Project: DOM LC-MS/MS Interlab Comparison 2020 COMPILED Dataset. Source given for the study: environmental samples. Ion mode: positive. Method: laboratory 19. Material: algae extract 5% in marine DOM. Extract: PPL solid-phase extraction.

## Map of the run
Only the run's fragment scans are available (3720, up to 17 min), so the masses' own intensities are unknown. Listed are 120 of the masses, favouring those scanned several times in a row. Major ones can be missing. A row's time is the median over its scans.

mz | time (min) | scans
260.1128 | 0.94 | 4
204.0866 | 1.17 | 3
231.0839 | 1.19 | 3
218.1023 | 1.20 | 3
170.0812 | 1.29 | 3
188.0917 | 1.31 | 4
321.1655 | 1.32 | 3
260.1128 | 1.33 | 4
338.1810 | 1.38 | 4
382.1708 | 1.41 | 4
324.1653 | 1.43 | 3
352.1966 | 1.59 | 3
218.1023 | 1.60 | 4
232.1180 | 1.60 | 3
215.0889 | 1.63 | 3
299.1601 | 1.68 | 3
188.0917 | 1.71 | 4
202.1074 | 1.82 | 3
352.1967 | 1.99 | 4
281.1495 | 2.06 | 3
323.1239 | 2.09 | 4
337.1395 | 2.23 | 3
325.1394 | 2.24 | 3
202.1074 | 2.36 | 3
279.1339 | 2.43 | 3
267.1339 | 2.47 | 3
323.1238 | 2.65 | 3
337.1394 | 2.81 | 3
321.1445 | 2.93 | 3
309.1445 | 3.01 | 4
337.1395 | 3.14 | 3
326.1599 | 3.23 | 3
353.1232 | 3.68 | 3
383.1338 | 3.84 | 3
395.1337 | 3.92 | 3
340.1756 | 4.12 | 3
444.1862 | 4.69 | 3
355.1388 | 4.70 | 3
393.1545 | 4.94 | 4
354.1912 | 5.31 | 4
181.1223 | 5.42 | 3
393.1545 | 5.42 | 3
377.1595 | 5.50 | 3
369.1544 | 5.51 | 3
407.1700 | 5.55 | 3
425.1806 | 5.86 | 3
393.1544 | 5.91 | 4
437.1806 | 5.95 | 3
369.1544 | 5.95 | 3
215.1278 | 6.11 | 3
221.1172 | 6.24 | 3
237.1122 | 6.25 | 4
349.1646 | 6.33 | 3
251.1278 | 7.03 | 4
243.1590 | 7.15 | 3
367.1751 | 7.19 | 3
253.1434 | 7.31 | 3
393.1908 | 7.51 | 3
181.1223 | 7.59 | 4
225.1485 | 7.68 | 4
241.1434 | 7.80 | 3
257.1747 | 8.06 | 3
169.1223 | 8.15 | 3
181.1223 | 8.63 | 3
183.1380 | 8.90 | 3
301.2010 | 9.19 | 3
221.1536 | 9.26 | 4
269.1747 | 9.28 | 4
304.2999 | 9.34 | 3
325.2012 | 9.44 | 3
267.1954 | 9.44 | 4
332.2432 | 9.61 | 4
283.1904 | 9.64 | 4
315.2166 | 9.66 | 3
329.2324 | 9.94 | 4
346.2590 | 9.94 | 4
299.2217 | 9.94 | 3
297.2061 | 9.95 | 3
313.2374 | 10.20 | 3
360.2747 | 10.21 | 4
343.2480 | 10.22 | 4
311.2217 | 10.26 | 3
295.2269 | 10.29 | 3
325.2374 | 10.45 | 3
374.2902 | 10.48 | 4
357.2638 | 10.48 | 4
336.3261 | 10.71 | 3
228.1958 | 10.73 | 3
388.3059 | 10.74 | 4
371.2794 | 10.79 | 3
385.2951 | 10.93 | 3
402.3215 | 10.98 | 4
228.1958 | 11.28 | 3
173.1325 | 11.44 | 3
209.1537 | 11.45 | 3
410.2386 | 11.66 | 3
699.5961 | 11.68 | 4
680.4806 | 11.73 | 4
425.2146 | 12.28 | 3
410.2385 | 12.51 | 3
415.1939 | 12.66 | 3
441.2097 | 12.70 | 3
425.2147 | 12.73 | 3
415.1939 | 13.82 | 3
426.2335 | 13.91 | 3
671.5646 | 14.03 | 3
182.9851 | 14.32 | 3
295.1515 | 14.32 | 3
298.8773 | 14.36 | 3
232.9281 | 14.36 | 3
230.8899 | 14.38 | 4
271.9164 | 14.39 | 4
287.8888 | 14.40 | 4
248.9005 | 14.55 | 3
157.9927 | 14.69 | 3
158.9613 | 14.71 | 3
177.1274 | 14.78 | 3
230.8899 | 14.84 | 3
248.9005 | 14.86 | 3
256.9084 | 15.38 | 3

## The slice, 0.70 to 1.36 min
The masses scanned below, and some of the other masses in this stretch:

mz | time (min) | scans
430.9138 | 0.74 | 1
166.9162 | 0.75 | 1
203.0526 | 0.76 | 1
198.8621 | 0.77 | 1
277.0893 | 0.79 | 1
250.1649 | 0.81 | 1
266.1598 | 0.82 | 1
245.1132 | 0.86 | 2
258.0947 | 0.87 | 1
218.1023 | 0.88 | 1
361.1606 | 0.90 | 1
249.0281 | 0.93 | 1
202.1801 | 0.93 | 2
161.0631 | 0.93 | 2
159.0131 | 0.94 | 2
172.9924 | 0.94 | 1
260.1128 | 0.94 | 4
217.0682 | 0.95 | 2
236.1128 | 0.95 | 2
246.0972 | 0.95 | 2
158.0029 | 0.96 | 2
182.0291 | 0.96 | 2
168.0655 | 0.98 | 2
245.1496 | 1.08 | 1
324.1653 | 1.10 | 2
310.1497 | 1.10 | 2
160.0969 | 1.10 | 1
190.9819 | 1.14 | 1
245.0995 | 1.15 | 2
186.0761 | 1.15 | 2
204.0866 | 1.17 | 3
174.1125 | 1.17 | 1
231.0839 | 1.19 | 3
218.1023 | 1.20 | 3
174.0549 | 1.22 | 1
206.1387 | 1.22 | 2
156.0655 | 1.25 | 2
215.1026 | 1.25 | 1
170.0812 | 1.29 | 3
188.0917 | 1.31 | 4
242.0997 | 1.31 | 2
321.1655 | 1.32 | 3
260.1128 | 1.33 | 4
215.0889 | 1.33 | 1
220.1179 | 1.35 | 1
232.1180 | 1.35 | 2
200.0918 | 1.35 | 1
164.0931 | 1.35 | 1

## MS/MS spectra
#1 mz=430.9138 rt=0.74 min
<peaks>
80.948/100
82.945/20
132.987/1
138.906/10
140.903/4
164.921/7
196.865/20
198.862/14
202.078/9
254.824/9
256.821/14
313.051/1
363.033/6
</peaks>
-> Reads as salt cluster ion. Confidence 0.80.

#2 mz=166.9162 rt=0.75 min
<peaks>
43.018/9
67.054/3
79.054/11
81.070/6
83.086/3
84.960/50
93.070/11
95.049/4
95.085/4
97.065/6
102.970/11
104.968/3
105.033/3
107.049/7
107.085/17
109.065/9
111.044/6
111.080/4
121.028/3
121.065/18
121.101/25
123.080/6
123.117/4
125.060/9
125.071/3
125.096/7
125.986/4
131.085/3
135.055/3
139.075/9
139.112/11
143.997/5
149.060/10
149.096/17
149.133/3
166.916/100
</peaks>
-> No formula scored well. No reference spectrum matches.

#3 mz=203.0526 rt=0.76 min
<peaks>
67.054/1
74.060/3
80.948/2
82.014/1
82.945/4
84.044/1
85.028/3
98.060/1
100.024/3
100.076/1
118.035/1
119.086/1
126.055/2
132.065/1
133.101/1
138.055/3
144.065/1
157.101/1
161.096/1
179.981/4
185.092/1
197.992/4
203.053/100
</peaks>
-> Ion formula probably C6H12NaO6+. This scan alone may not settle the call.

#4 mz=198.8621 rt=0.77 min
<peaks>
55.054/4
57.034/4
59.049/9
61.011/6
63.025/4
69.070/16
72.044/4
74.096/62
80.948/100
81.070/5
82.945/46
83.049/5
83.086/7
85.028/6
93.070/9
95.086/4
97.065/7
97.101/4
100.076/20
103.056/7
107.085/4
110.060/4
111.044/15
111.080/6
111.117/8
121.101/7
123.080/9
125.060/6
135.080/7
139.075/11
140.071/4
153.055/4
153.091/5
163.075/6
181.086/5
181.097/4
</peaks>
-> No formula scored well. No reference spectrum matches.

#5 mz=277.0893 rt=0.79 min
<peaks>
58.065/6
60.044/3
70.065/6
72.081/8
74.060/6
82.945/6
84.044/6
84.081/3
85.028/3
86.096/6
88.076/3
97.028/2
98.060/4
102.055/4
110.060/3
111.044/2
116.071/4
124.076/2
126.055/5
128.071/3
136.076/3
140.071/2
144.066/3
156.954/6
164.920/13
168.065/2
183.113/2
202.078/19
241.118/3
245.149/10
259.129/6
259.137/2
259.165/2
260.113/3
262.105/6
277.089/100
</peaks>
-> Small ions: 168.065 C8H10NO3+, 144.066 C6H10NO3+, 140.071 C7H10NO2+, 128.071 C6H10NO2+, 126.055 C6H8NO2+, 124.076 C7H10NO+, 116.071 C5H10NO2+, 111.044 C6H7O2+, 110.060 C6H8NO+, 102.055 C4H8NO2+, 98.060 C5H8NO+, 97.028 C5H5O2+, 88.076 C4H10NO+, 86.096 C5H12N+, 85.028 C4H5O2+, 84.081 C5H10N+, 84.044 C4H6NO+, 74.060 C3H8NO+, 72.081 C4H10N+, 70.065 C4H8N+, 60.044 C2H6NO+, 58.065 C3H8N+. Possible markers: 86.096 (leucine or isoleucine immonium), 84.044 (glutamate or glutamine fragment), 70.065 (proline immonium). No formula scored well. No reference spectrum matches.

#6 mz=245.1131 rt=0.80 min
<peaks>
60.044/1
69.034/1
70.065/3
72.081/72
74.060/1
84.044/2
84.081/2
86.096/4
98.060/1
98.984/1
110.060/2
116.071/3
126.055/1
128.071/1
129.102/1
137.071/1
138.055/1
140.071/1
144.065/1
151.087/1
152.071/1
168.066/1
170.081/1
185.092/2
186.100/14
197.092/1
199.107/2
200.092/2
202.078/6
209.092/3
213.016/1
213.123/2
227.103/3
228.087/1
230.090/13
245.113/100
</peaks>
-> [M+H]+ of C10H16N2O5, probably palythine, COC1C(=N)CC(O)(CO)CC1=NCC(=O)O. Confidence 0.82. Class: Carboxylic acids and derivatives.
Peaks: 245.113 = C10H17N2O5+ (precursor); 230.090 = C9H14N2O5+•; 227.103 = C10H15N2O4+ (H2O lost); 86.096 = C5H12N+; 72.081 = C4H10N+; 70.065 = C4H8N+
Candidates for C10H16N2O5 [M+H]+, with the chance of each: 0.82 palythine, COC1C(=N)CC(O)(CO)CC1=NCC(=O)O; 0.18 not listed

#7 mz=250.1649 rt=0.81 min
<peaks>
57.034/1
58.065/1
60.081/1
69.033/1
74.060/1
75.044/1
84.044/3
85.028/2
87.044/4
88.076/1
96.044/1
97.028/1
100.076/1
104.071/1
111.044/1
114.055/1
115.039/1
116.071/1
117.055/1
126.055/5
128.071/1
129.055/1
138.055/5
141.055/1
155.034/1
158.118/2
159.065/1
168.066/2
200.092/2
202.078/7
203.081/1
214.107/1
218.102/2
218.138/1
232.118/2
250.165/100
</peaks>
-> Precursor loses CH4O to 218.138. Small ions: 158.118 C8H16NO2+, 117.055 C5H9O3+, 116.071 C5H10NO2+, 104.071 C4H10NO2+, 100.076 C5H10NO+, 88.076 C4H10NO+, 87.044 C4H7O2+, 75.044 C3H7O2+, 74.060 C3H8NO+, 60.081 C3H10N+, 58.065 C3H8N+, 57.034 C3H5O+. No formula scored well. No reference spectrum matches.

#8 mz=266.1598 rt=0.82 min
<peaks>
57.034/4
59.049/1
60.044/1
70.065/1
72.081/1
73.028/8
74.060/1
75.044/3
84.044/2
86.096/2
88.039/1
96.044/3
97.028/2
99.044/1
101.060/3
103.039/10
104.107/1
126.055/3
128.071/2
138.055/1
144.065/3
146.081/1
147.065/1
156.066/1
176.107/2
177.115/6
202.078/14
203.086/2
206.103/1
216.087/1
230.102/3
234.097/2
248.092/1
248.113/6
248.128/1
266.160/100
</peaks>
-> Likely formula C11H24NO6 ([M]+, ion C11H24NO6+). This scan alone may not settle the call. Confidence 0.81.
Peaks: 266.160 = C11H24NO6+ (precursor); 206.103 = C8H16NO5+ (C3H8O lost); 177.115 = C11H15NO+•; 176.107 = C11H14NO+; 147.065 = C6H11O4+; 146.081 = C6H12NO3+; 144.065 = C6H10NO3+; 138.055 = C7H8NO2+; 128.071 = C6H10NO2+; 126.055 = C6H8NO2+; 104.107 = C5H14NO+; 103.039 = C4H7O3+; 101.060 = C5H9O2+; 99.044 = C5H7O2+; 97.028 = C5H5O2+; 96.044 = C5H6NO+; 88.039 = C3H6NO2+; 86.096 = C5H12N+; 84.044 = C4H6NO+; 75.044 = C3H7O2+; 74.060 = C3H8NO+; 73.028 = C3H5O2+; 72.081 = C4H10N+; 70.065 = C4H8N+; 60.044 = C2H6NO+; 59.049 = C3H7O+; 57.034 = C3H5O+

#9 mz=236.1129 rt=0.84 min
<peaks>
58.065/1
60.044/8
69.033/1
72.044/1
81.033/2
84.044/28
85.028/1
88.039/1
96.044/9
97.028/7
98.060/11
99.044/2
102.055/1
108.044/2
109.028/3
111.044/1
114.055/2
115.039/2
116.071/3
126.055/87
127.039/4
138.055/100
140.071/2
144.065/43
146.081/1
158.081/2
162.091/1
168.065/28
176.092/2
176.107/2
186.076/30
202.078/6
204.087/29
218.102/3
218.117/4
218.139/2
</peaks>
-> [M+H]+ of C9H17NO6; probably Methyl 2-acetamido-2-deoxy-glucopyranoside, COC1OC(CO)C(O)C(O)C1NC(C)=O or a near isomer. Confidence 0.77. Class: Organooxygen compounds.
Peaks: 204.087 = C8H14NO5+ (CH4O lost); 186.076 = C8H12NO4+; 168.065 = C8H10NO3+; 144.065 = C6H10NO3+ (C3H8O3 lost); 138.055 = C7H8NO2+; 127.039 = C6H7O3+; 126.055 = C6H8NO2+; 98.060 = C5H8NO+; 97.028 = C5H5O2+; 96.044 = C5H6NO+; 84.044 = C4H6NO+; 60.044 = C2H6NO+

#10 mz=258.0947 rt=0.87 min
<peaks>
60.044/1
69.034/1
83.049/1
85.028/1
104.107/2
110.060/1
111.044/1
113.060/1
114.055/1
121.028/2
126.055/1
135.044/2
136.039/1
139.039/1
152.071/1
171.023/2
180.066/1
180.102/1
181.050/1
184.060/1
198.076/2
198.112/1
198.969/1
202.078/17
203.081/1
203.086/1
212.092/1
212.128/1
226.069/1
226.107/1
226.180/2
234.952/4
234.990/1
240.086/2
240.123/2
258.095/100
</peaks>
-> Appears at about the same time as scan 9, and the two masses fit one molecule, C9H17NO6, as [M+H]+ there and [M+Na]+ here. That would make the ion C9H17NNaO6+.

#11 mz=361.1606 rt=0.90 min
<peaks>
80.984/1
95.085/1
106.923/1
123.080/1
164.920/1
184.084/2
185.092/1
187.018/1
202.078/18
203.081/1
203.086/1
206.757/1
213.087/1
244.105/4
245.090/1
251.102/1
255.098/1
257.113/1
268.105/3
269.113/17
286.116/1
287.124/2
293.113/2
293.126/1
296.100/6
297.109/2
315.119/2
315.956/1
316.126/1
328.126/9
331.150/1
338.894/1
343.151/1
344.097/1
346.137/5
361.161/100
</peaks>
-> Ion formula probably C15H25N2O8+. Confidence 0.53.
Peaks: 361.161 = C15H25N2O8+ (precursor); 346.137 = C14H22N2O8+•; 331.150 = C14H23N2O7+ (CH2O lost); 328.126 = C14H20N2O7+•; 315.119 = C13H19N2O7+ (C2H6O lost); 297.109 = C13H17N2O6+; 296.100 = C13H16N2O6+•; 293.113 = C14H17N2O5+; 287.124 = C12H19N2O6+ (C3H6O2 lost); 269.113 = C12H17N2O5+ (C3H8O3 lost); 268.105 = C12H16N2O5+•; 251.102 = C12H15N2O4+; 244.105 = C10H16N2O5+•; 213.087 = C9H13N2O4+; 185.092 = C8H13N2O3+; 184.084 = C8H12N2O3+•; 95.085 = C7H11+

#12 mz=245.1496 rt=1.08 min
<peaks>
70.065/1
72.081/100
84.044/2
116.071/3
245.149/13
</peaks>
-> The ion is C11H21N2O4+. Confidence 0.98.
Peaks: 245.149 = C11H21N2O4+ (precursor); 72.081 = C4H10N+

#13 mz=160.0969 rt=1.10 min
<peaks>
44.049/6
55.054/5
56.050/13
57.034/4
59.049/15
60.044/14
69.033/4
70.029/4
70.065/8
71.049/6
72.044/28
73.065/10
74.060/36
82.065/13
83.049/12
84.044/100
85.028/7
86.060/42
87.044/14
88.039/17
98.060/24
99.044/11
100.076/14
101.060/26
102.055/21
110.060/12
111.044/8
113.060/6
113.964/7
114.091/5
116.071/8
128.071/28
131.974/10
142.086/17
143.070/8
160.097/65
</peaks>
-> The ion is C7H14NO3+. Confidence 1.00.
Peaks: 160.097 = C7H14NO3+ (precursor); 143.070 = C7H11O3+ (NH3 lost); 142.086 = C7H12NO2+ (H2O lost); 128.071 = C6H10NO2+ (CH4O lost); 116.071 = C5H10NO2+ (C2H4O lost); 114.091 = C6H12NO+ (CH2O2 lost); 113.060 = C6H9O2+ (CH5NO lost); 111.044 = C6H7O2+; 110.060 = C6H8NO+; 102.055 = C4H8NO2+ (C3H6O lost); 101.060 = C5H9O2+ (C2H5NO lost); 100.076 = C5H10NO+ (C2H4O2 lost); 99.044 = C5H7O2+ (C2H7NO lost); 98.060 = C5H8NO+ (C2H6O2 lost); 88.039 = C3H6NO2+ (C4H8O lost); 87.044 = C4H7O2+ (C3H7NO lost); 86.060 = C4H8NO+ (C3H6O2 lost); 85.028 = C4H5O2+ (C3H9NO lost); 84.044 = C4H6NO+ (C3H8O2 lost); 83.049 = C5H7O+ (C2H7NO2 lost); 82.065 = C5H8N+ (C2H6O3 lost); 74.060 = C3H8NO+ (C4H6O2 lost); 73.065 = C4H9O+ (C3H5NO2 lost); 72.044 = C3H6NO+ (C4H8O2 lost); 71.049 = C4H7O+ (C3H7NO2 lost); 70.065 = C4H8N+ (C3H6O3 lost); 70.029 = C3H4NO+ (C4H10O2 lost); 69.033 = C4H5O+ (C3H9NO2 lost); 60.044 = C2H6NO+; 59.049 = C3H7O+; 57.034 = C3H5O+; 56.050 = C3H6N+; 55.054 = C4H7+; 44.049 = C2H6N+

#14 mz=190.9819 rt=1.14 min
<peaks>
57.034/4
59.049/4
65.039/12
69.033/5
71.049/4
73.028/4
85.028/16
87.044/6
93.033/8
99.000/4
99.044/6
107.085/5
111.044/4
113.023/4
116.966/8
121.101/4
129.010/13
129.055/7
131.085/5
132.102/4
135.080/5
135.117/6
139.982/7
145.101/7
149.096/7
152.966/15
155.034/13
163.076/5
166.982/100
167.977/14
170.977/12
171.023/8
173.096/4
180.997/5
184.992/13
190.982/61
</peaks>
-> Reads as metal adduct ion. Confidence 0.50.

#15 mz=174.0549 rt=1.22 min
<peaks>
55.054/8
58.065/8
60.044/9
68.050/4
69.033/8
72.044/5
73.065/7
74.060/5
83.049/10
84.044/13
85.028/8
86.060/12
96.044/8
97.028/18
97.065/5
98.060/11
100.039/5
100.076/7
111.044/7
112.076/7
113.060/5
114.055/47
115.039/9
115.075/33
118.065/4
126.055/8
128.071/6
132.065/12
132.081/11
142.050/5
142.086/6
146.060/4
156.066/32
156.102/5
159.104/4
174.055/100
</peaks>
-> Ion formula probably C10H8NO2+. This spectrum alone may not be enough to confirm it.

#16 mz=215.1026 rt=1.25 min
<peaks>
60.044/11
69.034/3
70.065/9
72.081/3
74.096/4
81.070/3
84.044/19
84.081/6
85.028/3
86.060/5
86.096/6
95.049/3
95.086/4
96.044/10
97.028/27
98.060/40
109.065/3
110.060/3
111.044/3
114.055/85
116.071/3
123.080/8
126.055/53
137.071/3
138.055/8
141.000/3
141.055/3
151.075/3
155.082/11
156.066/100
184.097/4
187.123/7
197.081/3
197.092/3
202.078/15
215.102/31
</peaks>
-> The ion is C9H15N2O4+. Confidence 0.99.
Peaks: 215.102 = C9H15N2O4+ (precursor); 156.066 = C7H10NO3+ (C2H5NO lost); 155.082 = C7H11N2O2+ (C2H4O2 lost); 138.055 = C7H8NO2+ (C2H7NO2 lost); 126.055 = C6H8NO2+ (C3H7NO2 lost); 114.055 = C5H8NO2+; 98.060 = C5H8NO+; 97.028 = C5H5O2+; 96.044 = C5H6NO+; 86.096 = C5H12N+; 86.060 = C4H8NO+; 84.081 = C5H10N+; 84.044 = C4H6NO+; 70.065 = C4H8N+; 60.044 = C2H6NO+

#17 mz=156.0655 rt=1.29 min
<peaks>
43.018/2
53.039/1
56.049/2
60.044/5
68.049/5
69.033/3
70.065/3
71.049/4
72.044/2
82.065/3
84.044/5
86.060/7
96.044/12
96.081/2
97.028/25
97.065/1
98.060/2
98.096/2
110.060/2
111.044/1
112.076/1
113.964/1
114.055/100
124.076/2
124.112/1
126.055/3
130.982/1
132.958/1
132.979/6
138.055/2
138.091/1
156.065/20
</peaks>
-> The ion is C7H10NO3+. Confidence 0.99.
Peaks: 156.065 = C7H10NO3+ (precursor); 114.055 = C5H8NO2+ (C2H2O lost); 97.028 = C5H5O2+ (C2H5NO lost); 96.044 = C5H6NO+ (C2H4O2 lost); 86.060 = C4H8NO+ (C3H2O2 lost); 84.044 = C4H6NO+ (C3H4O2 lost); 68.049 = C4H6N+ (C3H4O3 lost); 60.044 = C2H6NO+ (C5H4O2 lost)

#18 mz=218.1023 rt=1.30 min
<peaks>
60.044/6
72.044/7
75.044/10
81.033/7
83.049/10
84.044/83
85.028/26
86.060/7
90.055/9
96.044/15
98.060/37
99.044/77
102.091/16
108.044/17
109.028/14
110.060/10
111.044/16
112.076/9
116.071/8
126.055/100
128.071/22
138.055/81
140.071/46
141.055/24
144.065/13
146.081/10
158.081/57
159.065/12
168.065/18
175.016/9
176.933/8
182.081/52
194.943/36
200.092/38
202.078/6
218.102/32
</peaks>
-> The ion is C9H16NO5+. May be an in-source fragment. Confidence 1.00.
Peaks: 218.102 = C9H16NO5+ (precursor); 200.092 = C9H14NO4+ (H2O lost); 182.081 = C9H12NO3+ (2 H2O lost); 168.065 = C8H10NO3+; 159.065 = C7H11O4+ (C2H5NO lost); 158.081 = C7H12NO3+ (C2H4O2 lost); 146.081 = C6H12NO3+ (C3H4O2 lost); 144.065 = C6H10NO3+ (C3H6O2 lost); 141.055 = C7H9O3+ (C2H7NO2 lost); 140.071 = C7H10NO2+ (C2H6O3 lost); 138.055 = C7H8NO2+; 128.071 = C6H10NO2+ (C3H6O3 lost); 126.055 = C6H8NO2+ (C3H8O3 lost); 116.071 = C5H10NO2+; 112.076 = C6H10NO+; 111.044 = C6H7O2+; 110.060 = C6H8NO+; 109.028 = C6H5O2+; 108.044 = C6H6NO+; 102.091 = C5H12NO+; 99.044 = C5H7O2+; 98.060 = C5H8NO+; 96.044 = C5H6NO+; 90.055 = C3H8NO2+; 86.060 = C4H8NO+; 85.028 = C4H5O2+; 84.044 = C4H6NO+; 83.049 = C5H7O+; 81.033 = C5H5O+; 75.044 = C3H7O2+; 72.044 = C3H6NO+; 60.044 = C2H6NO+

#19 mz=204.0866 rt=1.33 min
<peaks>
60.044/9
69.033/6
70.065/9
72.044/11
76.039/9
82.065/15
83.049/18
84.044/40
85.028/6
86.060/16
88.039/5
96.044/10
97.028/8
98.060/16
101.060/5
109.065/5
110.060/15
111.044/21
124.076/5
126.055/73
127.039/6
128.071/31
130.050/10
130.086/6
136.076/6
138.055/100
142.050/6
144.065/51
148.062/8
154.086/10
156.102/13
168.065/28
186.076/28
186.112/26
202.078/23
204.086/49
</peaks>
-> The ion is C8H14NO5+. Confidence 1.00.
Peaks: 204.086 = C8H14NO5+ (precursor); 186.076 = C8H12NO4+ (H2O lost); 168.065 = C8H10NO3+ (2 H2O lost); 144.065 = C6H10NO3+ (C2H4O2 lost); 142.050 = C6H8NO3+ (C2H6O2 lost); 138.055 = C7H8NO2+; 130.086 = C6H12NO2+ (C2H2O3 lost); 130.050 = C5H8NO3+ (C3H6O2 lost); 128.071 = C6H10NO2+ (C2H4O3 lost); 127.039 = C6H7O3+ (C2H7NO2 lost); 126.055 = C6H8NO2+ (C2H6O3 lost); 124.076 = C7H10NO+ (CH4O4 lost); 111.044 = C6H7O2+ (C2H7NO3 lost); 110.060 = C6H8NO+ (C2H6O4 lost); 109.065 = C7H9O+ (CH5NO4 lost); 101.060 = C5H9O2+; 98.060 = C5H8NO+; 97.028 = C5H5O2+; 96.044 = C5H6NO+; 88.039 = C3H6NO2+; 86.060 = C4H8NO+; 85.028 = C4H5O2+; 84.044 = C4H6NO+; 83.049 = C5H7O+; 82.065 = C5H8N+; 76.039 = C2H6NO2+; 72.044 = C3H6NO+; 70.065 = C4H8N+; 69.033 = C4H5O+; 60.044 = C2H6NO+

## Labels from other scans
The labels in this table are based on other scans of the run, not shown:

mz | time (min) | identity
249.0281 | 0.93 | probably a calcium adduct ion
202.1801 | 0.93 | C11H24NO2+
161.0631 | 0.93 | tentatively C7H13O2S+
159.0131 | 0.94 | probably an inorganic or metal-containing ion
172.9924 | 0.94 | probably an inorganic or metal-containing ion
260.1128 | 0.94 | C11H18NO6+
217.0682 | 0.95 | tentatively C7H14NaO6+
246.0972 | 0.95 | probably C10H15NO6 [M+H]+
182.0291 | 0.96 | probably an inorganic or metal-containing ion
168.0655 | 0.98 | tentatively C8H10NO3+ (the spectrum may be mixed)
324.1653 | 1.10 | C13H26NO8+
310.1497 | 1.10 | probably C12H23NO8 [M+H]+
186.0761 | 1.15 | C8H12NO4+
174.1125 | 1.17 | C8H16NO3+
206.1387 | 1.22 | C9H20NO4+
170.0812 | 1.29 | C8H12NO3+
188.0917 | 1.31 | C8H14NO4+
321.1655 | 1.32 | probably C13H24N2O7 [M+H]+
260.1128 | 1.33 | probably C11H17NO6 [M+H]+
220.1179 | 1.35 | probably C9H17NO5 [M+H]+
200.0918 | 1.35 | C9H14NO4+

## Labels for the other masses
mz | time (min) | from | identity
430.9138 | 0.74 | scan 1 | probably a salt cluster ion
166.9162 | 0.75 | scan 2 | unknown
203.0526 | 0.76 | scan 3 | tentatively C6H12NaO6+
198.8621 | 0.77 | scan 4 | unknown
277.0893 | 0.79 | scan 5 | unknown
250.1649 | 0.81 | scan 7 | unknown
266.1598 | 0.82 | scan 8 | probably C11H24NO6 [M]+
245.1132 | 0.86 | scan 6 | likely palythine, C10H16N2O5 [M+H]+
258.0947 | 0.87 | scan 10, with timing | probably [M+Na]+ of the molecule that gives 236.1128 (likely Methyl 2-acetamido-2-deoxy-glucopyranoside or an isomer)
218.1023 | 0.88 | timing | probably [M+H-H2O]+ of the molecule that gives 236.1128 (likely Methyl 2-acetamido-2-deoxy-glucopyranoside or an isomer)
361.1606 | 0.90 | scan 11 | tentatively C15H25N2O8+
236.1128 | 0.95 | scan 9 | likely Methyl 2-acetamido-2-deoxy-glucopyranoside or an isomer, C9H17NO6 [M+H]+
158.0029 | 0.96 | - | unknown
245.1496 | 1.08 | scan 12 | C11H21N2O4+
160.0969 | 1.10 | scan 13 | C7H14NO3+
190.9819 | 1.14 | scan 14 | probably a metal adduct ion
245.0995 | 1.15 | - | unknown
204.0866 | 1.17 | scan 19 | C8H14NO5+
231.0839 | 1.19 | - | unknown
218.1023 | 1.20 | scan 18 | C9H16NO5+
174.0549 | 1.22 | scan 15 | tentatively C10H8NO2+
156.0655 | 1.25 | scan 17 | C7H10NO3+
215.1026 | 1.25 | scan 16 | C9H15N2O4+
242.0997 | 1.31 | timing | probably [M+Na]+ of the molecule that gives 220.1179 (C9H17NO5)
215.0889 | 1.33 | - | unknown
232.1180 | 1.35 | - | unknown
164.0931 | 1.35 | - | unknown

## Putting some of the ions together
- At 0.95 min, 3 masses probably come from one molecule, likely Methyl 2-acetamido-2-deoxy-glucopyranoside or an isomer (C9H17NO6): 236.1128 [M+H]+, 258.0947 [M+Na]+ and 218.1023 [M+H-H2O]+.
- At 1.35 min, 2 masses probably come from one molecule, C9H17NO5: 220.1179 [M+H]+ and 242.0997 [M+Na]+.